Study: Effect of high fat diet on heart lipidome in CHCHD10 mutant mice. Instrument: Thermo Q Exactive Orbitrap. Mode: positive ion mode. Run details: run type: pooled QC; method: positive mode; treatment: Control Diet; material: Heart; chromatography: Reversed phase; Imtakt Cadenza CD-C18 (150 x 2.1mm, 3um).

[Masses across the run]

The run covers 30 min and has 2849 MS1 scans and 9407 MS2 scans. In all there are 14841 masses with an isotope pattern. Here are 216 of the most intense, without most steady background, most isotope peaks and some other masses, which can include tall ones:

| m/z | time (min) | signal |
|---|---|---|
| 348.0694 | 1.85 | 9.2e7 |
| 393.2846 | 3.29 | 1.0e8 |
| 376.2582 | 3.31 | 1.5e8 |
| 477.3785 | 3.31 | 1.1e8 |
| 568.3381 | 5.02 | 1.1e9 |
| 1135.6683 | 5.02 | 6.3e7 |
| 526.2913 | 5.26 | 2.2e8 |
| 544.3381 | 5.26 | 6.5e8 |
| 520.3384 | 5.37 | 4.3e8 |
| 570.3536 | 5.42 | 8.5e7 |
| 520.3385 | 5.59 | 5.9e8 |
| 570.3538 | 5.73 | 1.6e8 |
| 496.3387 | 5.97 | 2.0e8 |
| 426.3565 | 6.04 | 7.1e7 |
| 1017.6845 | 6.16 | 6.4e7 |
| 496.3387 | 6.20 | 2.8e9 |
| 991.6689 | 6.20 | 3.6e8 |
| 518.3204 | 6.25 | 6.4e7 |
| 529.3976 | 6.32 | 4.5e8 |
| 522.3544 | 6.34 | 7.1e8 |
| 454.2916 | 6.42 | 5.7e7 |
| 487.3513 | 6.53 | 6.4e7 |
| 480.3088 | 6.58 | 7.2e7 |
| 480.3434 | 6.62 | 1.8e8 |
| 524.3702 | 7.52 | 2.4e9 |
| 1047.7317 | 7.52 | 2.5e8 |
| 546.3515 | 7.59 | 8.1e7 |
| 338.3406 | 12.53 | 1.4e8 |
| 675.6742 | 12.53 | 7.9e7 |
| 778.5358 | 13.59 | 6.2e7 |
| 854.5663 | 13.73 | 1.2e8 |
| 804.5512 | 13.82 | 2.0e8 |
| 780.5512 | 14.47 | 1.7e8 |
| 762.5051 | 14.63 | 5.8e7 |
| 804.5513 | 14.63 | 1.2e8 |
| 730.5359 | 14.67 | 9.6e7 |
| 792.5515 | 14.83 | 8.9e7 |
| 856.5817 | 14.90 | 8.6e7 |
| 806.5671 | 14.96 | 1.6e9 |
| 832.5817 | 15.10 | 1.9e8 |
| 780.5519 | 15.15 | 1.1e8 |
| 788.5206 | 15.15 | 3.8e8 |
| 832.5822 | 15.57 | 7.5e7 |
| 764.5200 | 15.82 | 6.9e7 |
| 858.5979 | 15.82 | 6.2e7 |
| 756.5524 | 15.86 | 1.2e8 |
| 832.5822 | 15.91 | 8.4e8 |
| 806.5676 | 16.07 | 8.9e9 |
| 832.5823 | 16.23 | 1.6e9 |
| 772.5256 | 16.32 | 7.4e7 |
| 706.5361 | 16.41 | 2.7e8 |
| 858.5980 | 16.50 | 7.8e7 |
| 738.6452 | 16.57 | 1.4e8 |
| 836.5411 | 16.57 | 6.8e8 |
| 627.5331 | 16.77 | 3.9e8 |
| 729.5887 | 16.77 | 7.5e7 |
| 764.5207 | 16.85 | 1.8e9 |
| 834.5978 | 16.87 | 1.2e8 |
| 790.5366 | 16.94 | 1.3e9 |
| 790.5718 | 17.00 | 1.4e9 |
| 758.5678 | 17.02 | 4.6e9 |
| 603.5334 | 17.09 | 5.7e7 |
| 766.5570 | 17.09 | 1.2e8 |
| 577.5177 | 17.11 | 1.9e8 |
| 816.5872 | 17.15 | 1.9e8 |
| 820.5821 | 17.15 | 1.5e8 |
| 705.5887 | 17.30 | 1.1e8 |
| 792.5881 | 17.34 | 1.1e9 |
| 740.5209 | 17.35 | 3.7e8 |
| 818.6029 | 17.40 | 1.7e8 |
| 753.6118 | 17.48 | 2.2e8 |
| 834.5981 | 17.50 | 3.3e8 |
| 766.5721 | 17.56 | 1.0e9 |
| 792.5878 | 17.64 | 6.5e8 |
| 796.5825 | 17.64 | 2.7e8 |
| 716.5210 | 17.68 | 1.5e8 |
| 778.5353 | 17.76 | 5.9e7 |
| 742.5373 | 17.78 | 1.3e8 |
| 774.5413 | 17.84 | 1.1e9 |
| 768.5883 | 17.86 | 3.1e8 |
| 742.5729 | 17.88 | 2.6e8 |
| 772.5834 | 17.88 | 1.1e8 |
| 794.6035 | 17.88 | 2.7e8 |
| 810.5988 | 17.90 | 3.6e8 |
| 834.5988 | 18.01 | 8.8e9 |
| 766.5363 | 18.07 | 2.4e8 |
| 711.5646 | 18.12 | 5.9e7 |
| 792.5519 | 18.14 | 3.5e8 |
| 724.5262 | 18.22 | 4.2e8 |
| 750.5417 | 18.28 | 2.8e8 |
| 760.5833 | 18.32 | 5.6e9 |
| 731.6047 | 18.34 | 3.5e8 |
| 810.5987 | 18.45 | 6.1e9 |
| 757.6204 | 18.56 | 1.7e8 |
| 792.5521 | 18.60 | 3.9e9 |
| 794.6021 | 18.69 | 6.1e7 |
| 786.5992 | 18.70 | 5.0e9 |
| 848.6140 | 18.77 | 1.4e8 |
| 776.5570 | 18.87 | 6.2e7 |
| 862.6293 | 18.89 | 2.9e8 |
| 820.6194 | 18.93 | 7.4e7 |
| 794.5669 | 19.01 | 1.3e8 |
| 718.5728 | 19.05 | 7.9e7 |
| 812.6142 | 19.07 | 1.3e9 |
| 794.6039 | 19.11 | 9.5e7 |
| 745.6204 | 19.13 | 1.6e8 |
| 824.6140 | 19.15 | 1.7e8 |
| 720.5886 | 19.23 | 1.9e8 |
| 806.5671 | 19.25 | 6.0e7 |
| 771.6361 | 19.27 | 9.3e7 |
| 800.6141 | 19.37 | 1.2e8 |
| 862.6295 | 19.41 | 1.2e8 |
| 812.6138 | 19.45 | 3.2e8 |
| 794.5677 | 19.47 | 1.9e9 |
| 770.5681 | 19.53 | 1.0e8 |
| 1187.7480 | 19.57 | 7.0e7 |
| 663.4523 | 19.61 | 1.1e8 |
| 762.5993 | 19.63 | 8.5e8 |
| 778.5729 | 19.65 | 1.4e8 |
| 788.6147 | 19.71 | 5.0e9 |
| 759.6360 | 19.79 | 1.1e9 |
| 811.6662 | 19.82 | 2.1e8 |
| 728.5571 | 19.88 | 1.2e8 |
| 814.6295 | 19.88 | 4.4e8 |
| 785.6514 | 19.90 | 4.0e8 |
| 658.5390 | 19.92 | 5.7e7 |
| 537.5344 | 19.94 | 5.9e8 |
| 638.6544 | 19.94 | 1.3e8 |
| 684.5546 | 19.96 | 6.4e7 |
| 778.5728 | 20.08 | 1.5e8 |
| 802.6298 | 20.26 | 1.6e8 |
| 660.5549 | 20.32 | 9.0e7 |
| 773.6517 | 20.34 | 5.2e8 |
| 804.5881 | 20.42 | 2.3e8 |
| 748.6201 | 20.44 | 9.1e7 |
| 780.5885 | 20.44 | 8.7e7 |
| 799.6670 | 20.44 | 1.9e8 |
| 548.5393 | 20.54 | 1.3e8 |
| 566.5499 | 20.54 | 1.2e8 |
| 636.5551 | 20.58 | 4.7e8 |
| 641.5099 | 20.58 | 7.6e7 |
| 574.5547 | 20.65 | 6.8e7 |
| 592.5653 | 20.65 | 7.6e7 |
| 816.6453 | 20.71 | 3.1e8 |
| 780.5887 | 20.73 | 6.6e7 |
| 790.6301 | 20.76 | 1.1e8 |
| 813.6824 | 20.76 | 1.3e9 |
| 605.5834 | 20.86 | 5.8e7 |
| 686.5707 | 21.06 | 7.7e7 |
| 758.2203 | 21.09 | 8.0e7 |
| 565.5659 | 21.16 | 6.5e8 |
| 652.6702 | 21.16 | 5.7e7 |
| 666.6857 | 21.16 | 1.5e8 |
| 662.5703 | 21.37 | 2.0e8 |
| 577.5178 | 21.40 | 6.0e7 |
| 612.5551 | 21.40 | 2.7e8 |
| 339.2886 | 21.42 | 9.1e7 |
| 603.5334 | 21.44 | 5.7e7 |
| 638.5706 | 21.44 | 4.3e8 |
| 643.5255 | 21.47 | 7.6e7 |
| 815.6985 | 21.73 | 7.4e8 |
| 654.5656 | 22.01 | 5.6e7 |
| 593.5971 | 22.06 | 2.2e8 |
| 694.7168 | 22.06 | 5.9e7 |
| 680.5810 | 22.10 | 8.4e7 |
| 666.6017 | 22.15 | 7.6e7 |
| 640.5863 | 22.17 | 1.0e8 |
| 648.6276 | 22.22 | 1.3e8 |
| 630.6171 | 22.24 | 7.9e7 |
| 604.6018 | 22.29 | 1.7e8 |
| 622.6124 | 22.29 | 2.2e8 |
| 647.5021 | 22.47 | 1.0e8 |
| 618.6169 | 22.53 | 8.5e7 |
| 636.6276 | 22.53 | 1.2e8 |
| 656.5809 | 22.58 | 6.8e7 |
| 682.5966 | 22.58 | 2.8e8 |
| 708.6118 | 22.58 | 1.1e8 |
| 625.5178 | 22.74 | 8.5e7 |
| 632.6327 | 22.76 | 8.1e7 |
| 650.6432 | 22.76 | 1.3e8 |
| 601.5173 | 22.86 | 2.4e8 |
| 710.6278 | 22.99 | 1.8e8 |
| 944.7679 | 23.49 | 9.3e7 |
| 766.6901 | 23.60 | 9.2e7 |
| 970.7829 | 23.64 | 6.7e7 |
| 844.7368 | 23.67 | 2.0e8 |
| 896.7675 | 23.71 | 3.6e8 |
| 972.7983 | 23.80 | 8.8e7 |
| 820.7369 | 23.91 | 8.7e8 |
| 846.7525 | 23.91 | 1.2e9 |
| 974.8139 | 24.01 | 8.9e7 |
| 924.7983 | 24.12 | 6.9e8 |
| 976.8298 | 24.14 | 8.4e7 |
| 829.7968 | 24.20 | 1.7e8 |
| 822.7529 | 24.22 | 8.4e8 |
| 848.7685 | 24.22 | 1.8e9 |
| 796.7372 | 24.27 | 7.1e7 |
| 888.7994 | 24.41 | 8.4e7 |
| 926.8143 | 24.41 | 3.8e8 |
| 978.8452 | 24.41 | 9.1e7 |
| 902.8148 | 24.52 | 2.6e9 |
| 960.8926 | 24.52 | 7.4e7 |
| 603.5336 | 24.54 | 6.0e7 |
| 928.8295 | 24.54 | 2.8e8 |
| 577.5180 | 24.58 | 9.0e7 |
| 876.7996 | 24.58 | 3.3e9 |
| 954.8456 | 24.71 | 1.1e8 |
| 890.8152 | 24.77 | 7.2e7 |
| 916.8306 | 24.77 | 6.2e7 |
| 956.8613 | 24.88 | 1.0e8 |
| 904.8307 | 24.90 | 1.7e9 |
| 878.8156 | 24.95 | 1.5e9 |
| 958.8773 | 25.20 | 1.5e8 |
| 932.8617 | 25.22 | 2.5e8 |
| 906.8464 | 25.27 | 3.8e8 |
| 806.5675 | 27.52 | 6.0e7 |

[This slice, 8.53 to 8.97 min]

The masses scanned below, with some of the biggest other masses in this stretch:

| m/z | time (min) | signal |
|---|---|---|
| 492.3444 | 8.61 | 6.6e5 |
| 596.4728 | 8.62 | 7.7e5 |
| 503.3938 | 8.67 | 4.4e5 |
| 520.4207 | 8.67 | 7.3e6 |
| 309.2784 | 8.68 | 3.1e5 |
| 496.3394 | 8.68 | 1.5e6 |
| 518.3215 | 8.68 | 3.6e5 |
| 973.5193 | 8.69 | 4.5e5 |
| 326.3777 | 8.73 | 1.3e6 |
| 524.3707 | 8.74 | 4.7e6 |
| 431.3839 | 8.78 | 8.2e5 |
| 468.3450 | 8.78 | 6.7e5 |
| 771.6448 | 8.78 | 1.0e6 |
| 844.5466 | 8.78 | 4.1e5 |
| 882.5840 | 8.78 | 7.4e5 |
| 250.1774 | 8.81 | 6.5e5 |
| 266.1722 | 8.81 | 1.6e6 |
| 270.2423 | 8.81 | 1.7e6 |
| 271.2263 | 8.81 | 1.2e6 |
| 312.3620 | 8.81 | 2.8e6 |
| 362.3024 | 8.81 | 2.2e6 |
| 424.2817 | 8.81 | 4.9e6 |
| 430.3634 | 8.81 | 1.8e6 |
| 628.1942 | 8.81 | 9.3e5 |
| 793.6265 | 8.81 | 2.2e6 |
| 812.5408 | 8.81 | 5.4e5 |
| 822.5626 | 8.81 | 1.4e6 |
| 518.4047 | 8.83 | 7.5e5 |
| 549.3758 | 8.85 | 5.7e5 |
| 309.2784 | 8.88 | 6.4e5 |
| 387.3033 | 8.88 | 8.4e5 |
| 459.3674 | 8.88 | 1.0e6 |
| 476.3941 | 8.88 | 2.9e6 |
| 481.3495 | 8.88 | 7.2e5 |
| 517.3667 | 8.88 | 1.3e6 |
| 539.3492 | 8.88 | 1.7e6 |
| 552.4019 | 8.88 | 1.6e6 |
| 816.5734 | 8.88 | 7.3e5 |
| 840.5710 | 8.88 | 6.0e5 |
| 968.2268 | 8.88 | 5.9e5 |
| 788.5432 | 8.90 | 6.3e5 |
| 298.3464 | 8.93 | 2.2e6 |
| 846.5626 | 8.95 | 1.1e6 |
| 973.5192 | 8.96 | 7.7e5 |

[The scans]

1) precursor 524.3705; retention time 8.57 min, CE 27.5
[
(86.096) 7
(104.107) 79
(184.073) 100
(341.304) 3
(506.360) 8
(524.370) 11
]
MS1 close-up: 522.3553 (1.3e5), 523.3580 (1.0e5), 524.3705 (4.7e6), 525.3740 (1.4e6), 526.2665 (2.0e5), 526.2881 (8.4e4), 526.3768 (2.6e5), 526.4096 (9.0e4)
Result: [M+H]+ of LPC 18:0, C26H54NO7P (rule-based lipid annotation). Branching and the place of the chain on the backbone are not determined.
Peak formulas, by exact mass: 524.370 = C26H55NO7P+ (precursor); 506.360 = C26H53NO6P+ (loss of H2O); 104.107 = C5H14NO+; 86.096 = C5H12N+

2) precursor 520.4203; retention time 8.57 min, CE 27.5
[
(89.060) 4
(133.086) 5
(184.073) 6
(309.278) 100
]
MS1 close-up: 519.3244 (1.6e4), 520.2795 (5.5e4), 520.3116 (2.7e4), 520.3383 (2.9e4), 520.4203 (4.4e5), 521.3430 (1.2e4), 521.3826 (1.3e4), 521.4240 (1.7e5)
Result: C28H58NO7+; most likely C28H54O7 as [M+NH4]+. No structure assigned. Much of the strong signal is not assigned to this ion.

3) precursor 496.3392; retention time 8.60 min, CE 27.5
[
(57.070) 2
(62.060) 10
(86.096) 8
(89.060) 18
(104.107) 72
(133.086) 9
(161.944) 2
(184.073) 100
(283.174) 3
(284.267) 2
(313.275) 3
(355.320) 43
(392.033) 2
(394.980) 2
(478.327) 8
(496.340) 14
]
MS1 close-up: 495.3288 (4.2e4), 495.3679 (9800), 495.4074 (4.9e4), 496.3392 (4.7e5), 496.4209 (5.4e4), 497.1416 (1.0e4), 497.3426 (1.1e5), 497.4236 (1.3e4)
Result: Composition C24H51NO7P+; not identified further. Likely class: Glycerophospholipids.
Peak formulas, by exact mass: 496.340 = C24H51NO7P+ (precursor); 478.327 = C24H49NO6P+ (loss of H2O); 355.320 = C22H43O3+; 104.107 = C5H14NO+; 86.096 = C5H12N+; 62.060 = C2H8NO+

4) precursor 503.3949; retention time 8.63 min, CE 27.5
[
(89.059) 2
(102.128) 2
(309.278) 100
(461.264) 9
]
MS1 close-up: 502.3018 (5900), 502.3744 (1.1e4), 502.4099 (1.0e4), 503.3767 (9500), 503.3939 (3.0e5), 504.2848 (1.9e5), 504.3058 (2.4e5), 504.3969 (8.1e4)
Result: Elutes with scan 2, and the two masses fit one molecule, C28H54O7, as [M+NH4]+ there and [M+H]+ here. Without that clue: Ranked ion formulas (unconfirmed): C28H55O7+ 0.11.

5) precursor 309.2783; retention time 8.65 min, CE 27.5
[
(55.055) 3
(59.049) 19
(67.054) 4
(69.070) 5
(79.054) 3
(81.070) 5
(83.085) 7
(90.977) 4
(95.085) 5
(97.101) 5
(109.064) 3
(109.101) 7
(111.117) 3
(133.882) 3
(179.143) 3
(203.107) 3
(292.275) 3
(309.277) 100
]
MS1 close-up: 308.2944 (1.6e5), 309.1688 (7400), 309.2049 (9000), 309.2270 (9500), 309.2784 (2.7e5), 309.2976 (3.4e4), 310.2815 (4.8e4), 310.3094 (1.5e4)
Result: Composition C20H37O2+; not identified further.
Peak formulas, by exact mass: 309.277 = C20H37O2+ (precursor); 179.143 = C12H19O+; 111.117 = C8H15+; 109.101 = C8H13+; 109.064 = C7H9O+; 97.101 = C7H13+; 95.085 = C7H11+; 83.085 = C6H11+; 81.070 = C6H9+; 79.054 = C6H7+; 69.070 = C5H9+; 67.054 = C5H7+; 59.049 = C3H7O+; 55.055 = C4H7+

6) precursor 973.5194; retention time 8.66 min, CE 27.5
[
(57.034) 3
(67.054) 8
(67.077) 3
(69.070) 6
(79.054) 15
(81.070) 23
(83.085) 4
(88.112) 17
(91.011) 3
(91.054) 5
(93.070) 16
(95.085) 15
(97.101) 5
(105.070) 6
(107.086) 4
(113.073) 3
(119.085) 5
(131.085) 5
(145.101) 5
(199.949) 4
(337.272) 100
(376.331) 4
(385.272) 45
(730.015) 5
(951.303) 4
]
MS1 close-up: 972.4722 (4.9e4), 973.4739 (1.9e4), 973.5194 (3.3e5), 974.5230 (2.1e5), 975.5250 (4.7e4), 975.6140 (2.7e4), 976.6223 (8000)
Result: Small ions: 119.085 C9H11+, 105.070 C8H9+, 95.085 C7H11+, 93.070 C7H9+, 88.112 C5H14N+, 81.070 C6H9+, 79.054 C6H7+, 69.070 C5H9+, 67.054 C5H7+.

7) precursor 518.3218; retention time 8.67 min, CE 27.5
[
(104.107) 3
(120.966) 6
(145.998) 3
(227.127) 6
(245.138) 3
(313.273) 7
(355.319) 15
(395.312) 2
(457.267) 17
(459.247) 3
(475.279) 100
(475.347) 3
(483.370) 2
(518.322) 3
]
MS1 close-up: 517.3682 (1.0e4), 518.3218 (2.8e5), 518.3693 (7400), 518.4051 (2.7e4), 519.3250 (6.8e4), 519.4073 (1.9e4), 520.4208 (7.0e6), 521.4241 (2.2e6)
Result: A weak lead: LPE 19:0, C24H50NO7P, [M+Na]+.
Peak formulas, by exact mass: 518.322 = C24H50NNaO7P+ (precursor); 475.279 = C22H45NaO7P+ (loss of C2H5N); 457.267 = C22H43NaO6P+ (loss of C2H7NO); 355.319 = C22H43O3+; 313.273 = C19H37O3+; 227.127 = C12H19O4+

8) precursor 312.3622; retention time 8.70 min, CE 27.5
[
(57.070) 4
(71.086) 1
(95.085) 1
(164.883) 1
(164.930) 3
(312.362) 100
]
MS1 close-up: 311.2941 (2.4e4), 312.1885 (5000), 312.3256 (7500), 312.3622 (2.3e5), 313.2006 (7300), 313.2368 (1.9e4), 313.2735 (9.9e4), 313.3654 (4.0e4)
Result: Composition C21H46N+; not identified further. Likely class: Organonitrogen compounds. This scan alone may not settle the call.
Peak formulas, by exact mass: 312.362 = C21H46N+ (precursor); 71.086 = C5H11+; 57.070 = C4H9+

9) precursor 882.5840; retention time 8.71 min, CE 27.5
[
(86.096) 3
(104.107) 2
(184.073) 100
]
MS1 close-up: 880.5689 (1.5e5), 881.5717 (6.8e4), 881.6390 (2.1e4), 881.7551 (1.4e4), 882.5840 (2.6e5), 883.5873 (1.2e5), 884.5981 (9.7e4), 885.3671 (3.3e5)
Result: Tentative composition C48H85NO11P+. This scan alone may not settle the call.
Candidates for C48H84NO11P [M+H]+, with the chance of each: PC(PGF2alpha/20:3(5Z,8Z,11Z)), CCCCCCCCC=CCC=CCC=CCCCC(=O)OC(COC(=O)CCCC=CCC1C(O)CC(O)C1C=CC(O)CCCCC)COP(=O)([O-])OCC[N+](C)(C)C (0.11); something else (0.89)

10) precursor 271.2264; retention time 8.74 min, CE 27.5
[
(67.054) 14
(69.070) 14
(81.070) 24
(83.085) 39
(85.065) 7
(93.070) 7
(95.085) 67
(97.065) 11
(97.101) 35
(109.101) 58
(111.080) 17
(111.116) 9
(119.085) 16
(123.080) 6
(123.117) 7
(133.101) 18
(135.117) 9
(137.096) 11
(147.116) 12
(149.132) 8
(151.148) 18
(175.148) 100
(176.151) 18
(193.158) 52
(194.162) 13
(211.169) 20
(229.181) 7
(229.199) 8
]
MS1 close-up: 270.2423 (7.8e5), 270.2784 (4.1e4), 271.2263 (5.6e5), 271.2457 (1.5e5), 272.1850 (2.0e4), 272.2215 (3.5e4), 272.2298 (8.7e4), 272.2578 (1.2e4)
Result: Composition C16H31O3+; not identified further.
Peak formulas, by exact mass: 211.169 = C13H23O2+ (loss of C3H8O); 193.158 = C13H21O+; 175.148 = C13H19+; 151.148 = C11H19+; 149.132 = C11H17+; 147.116 = C11H15+; 137.096 = C9H13O+; 135.117 = C10H15+; 133.101 = C10H13+; 123.117 = C9H15+; 123.080 = C8H11O+; 119.085 = C9H11+; 111.116 = C8H15+; 111.080 = C7H11O+; 109.101 = C8H13+; 97.101 = C7H13+; 97.065 = C6H9O+; 95.085 = C7H11+; 93.070 = C7H9+; 85.065 = C5H9O+; 83.085 = C6H11+; 81.070 = C6H9+; 69.070 = C5H9+; 67.054 = C5H7+

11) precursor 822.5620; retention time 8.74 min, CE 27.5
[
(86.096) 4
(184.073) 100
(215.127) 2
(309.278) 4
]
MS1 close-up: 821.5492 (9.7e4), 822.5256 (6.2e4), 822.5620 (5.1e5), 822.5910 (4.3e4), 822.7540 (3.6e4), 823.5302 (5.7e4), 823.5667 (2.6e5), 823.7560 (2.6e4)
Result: Likely the lipid PC 38:6;O (C46H80NO9P, [M+H]+).

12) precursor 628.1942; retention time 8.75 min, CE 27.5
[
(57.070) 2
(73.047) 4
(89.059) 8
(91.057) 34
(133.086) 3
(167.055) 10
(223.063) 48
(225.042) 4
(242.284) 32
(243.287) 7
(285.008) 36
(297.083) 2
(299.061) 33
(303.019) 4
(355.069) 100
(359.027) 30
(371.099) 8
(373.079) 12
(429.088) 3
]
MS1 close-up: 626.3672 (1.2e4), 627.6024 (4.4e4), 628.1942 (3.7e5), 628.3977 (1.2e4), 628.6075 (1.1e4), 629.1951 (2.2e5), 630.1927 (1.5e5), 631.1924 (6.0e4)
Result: Likely siloxane background ion.

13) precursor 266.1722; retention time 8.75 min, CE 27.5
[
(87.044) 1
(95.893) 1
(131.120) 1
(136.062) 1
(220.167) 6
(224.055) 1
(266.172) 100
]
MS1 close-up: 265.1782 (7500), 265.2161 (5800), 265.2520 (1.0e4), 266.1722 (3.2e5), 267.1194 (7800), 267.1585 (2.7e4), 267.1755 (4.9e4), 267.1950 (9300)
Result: Losses from the precursor: CH2O2 to 220.167. Small ions: 136.062 C5H6N5+, 87.044 C4H7O2+. Commonly read as 136.062 (protonated adenine), though other structures fit.

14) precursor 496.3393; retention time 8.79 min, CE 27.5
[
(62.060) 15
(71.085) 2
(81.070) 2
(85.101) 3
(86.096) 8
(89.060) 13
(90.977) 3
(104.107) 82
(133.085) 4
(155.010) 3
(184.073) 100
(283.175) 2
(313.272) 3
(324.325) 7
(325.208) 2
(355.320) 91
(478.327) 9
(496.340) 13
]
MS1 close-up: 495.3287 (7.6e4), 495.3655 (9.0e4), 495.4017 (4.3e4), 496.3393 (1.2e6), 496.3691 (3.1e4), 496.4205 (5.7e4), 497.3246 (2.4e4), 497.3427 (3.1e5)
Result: Comes out with scan 7, and together they fit one molecule, C24H50NO7P, as [M+Na]+ there and [M+H]+ here. The ion is then C24H51NO7P+.
Peak formulas, by exact mass: 496.340 = C24H51NO7P+ (precursor); 355.320 = C22H43O3+; 324.325 = C21H42NO+; 104.107 = C5H14NO+; 86.096 = C5H12N+; 62.060 = C2H8NO+

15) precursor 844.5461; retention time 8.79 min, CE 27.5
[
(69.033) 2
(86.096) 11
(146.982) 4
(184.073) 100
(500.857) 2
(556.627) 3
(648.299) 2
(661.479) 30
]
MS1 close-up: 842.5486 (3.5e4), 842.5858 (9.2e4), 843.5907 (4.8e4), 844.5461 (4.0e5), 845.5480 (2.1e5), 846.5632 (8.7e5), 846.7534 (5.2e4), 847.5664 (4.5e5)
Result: Tentative composition C46H80NNaO9P+.
Peak formulas, by exact mass: 86.096 = C5H12N+

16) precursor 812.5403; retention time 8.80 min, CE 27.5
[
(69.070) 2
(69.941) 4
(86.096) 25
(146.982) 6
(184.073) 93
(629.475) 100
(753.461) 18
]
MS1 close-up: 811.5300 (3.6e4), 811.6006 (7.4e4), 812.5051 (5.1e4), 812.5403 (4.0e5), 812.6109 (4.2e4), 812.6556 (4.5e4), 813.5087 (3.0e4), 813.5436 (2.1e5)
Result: Composition C42H80NNaO10P+; not identified further. Likely class: Glycerophospholipids. Another ion of the same compound would help confirm this.
Peak formulas, by exact mass: 146.982 = C2H5NaO4P+; 86.096 = C5H12N+

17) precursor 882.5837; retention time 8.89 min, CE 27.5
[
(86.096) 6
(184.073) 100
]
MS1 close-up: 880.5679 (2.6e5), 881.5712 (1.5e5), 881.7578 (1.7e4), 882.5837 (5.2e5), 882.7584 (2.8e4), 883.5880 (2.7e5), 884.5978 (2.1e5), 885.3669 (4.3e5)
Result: Tentative composition C48H85NO11P+. This scan alone may not settle the call.
Candidates for C48H84NO11P [M+H]+, with the chance of each: PC(PGF2alpha/20:3(5Z,8Z,11Z)), CCCCCCCCC=CCC=CCC=CCCCC(=O)OC(COC(=O)CCCC=CCC1C(O)CC(O)C1C=CC(O)CCCCC)COP(=O)([O-])OCC[N+](C)(C)C (0.11); something else (0.89)
Peak formulas, by exact mass: 86.096 = C5H12N+

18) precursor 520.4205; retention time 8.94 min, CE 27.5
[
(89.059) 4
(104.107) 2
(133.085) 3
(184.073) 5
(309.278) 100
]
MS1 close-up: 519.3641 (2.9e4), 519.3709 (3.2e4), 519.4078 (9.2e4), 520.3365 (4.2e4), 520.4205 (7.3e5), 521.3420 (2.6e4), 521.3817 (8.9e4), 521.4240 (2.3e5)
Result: C28H58NO7+; most likely C28H54O7 as [M+NH4]+. No structure assigned. Much of the strong signal is not assigned to this ion.

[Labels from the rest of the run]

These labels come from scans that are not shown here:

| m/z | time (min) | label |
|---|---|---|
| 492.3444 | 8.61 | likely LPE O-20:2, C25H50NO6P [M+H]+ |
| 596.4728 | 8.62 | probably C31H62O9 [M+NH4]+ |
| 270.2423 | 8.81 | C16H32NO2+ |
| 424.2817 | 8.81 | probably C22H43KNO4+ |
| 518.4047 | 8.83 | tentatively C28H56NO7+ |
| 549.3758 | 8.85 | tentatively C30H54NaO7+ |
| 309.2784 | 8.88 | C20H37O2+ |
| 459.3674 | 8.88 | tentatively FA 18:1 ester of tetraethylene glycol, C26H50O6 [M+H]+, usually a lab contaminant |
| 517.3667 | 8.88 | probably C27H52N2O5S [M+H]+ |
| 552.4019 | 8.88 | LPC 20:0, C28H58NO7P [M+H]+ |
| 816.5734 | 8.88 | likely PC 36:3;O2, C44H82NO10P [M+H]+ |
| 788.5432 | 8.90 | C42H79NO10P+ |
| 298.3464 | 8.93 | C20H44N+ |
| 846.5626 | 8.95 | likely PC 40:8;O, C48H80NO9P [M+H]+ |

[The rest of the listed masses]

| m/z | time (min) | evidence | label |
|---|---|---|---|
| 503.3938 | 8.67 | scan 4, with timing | probably [M+H]+ of the molecule that gives 520.4207 (C28H54O7), in a PEG-type series, so probably a contaminant |
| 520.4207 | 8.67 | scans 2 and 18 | probably C28H54O7 [M+NH4]+ (the spectrum may be mixed), in a PEG-type series, so probably a contaminant |
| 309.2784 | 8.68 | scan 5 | C20H37O2+ |
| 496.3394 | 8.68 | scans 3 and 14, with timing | probably [M+H]+ of the molecule that gives 518.3215 (tentatively LPE 19:0) |
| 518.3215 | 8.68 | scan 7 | tentatively LPE 19:0, C24H50NO7P [M+Na]+ |
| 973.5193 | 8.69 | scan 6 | not assigned |
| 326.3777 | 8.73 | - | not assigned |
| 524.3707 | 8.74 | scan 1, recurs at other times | LPC 18:0, C26H54NO7P [M+H]+ (perhaps background, or a peak's tail) |
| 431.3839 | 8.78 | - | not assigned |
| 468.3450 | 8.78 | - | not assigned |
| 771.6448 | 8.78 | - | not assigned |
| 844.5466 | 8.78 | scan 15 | tentatively C46H80NNaO9P+ |
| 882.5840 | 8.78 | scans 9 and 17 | tentatively C48H85NO11P+ |
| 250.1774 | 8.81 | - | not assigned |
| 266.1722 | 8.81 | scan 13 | not assigned |
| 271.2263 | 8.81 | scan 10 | C16H31O3+ |
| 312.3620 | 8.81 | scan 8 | probably C21H46N+ |
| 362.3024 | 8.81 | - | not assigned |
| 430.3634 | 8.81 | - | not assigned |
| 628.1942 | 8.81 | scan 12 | probably a siloxane background ion |
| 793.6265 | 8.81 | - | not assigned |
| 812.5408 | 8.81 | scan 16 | probably C42H80NNaO10P+ |
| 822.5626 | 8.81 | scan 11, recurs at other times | likely PC 38:6;O, C46H80NO9P [M+H]+ (perhaps background, or a peak's tail) |
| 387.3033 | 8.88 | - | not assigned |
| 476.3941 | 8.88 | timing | probably [M+NH4]+ of the molecule that gives 459.3674 (tentatively FA 18:1 ester of tetraethylene glycol), usually a lab contaminant |
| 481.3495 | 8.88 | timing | probably [M+Na]+ of the molecule that gives 459.3674 (tentatively FA 18:1 ester of tetraethylene glycol), usually a lab contaminant |
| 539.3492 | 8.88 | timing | probably [M+Na]+ of the molecule that gives 517.3667 (C27H52N2O5S) |
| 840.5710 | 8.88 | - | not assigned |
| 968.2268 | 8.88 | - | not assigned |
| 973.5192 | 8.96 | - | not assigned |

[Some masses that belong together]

- At 8.67 min, 2 masses probably come from one molecule, C28H54O7, in a PEG-type series, so probably a contaminant: 520.4207 [M+NH4]+ and 503.3938 [M+H]+.
- At 8.68 min, 2 masses probably come from one molecule, tentatively LPE 19:0 (C24H50NO7P): 518.3215 [M+Na]+ and 496.3394 [M+H]+.
- At 8.88 min, 3 masses probably come from one molecule, tentatively FA 18:1 ester of tetraethylene glycol (C26H50O6), usually a lab contaminant: 459.3674 [M+H]+, 481.3495 [M+Na]+ and 476.3941 [M+NH4]+.
- At 8.88 min, 2 masses probably come from one molecule, C27H52N2O5S: 517.3667 [M+H]+ and 539.3492 [M+Na]+.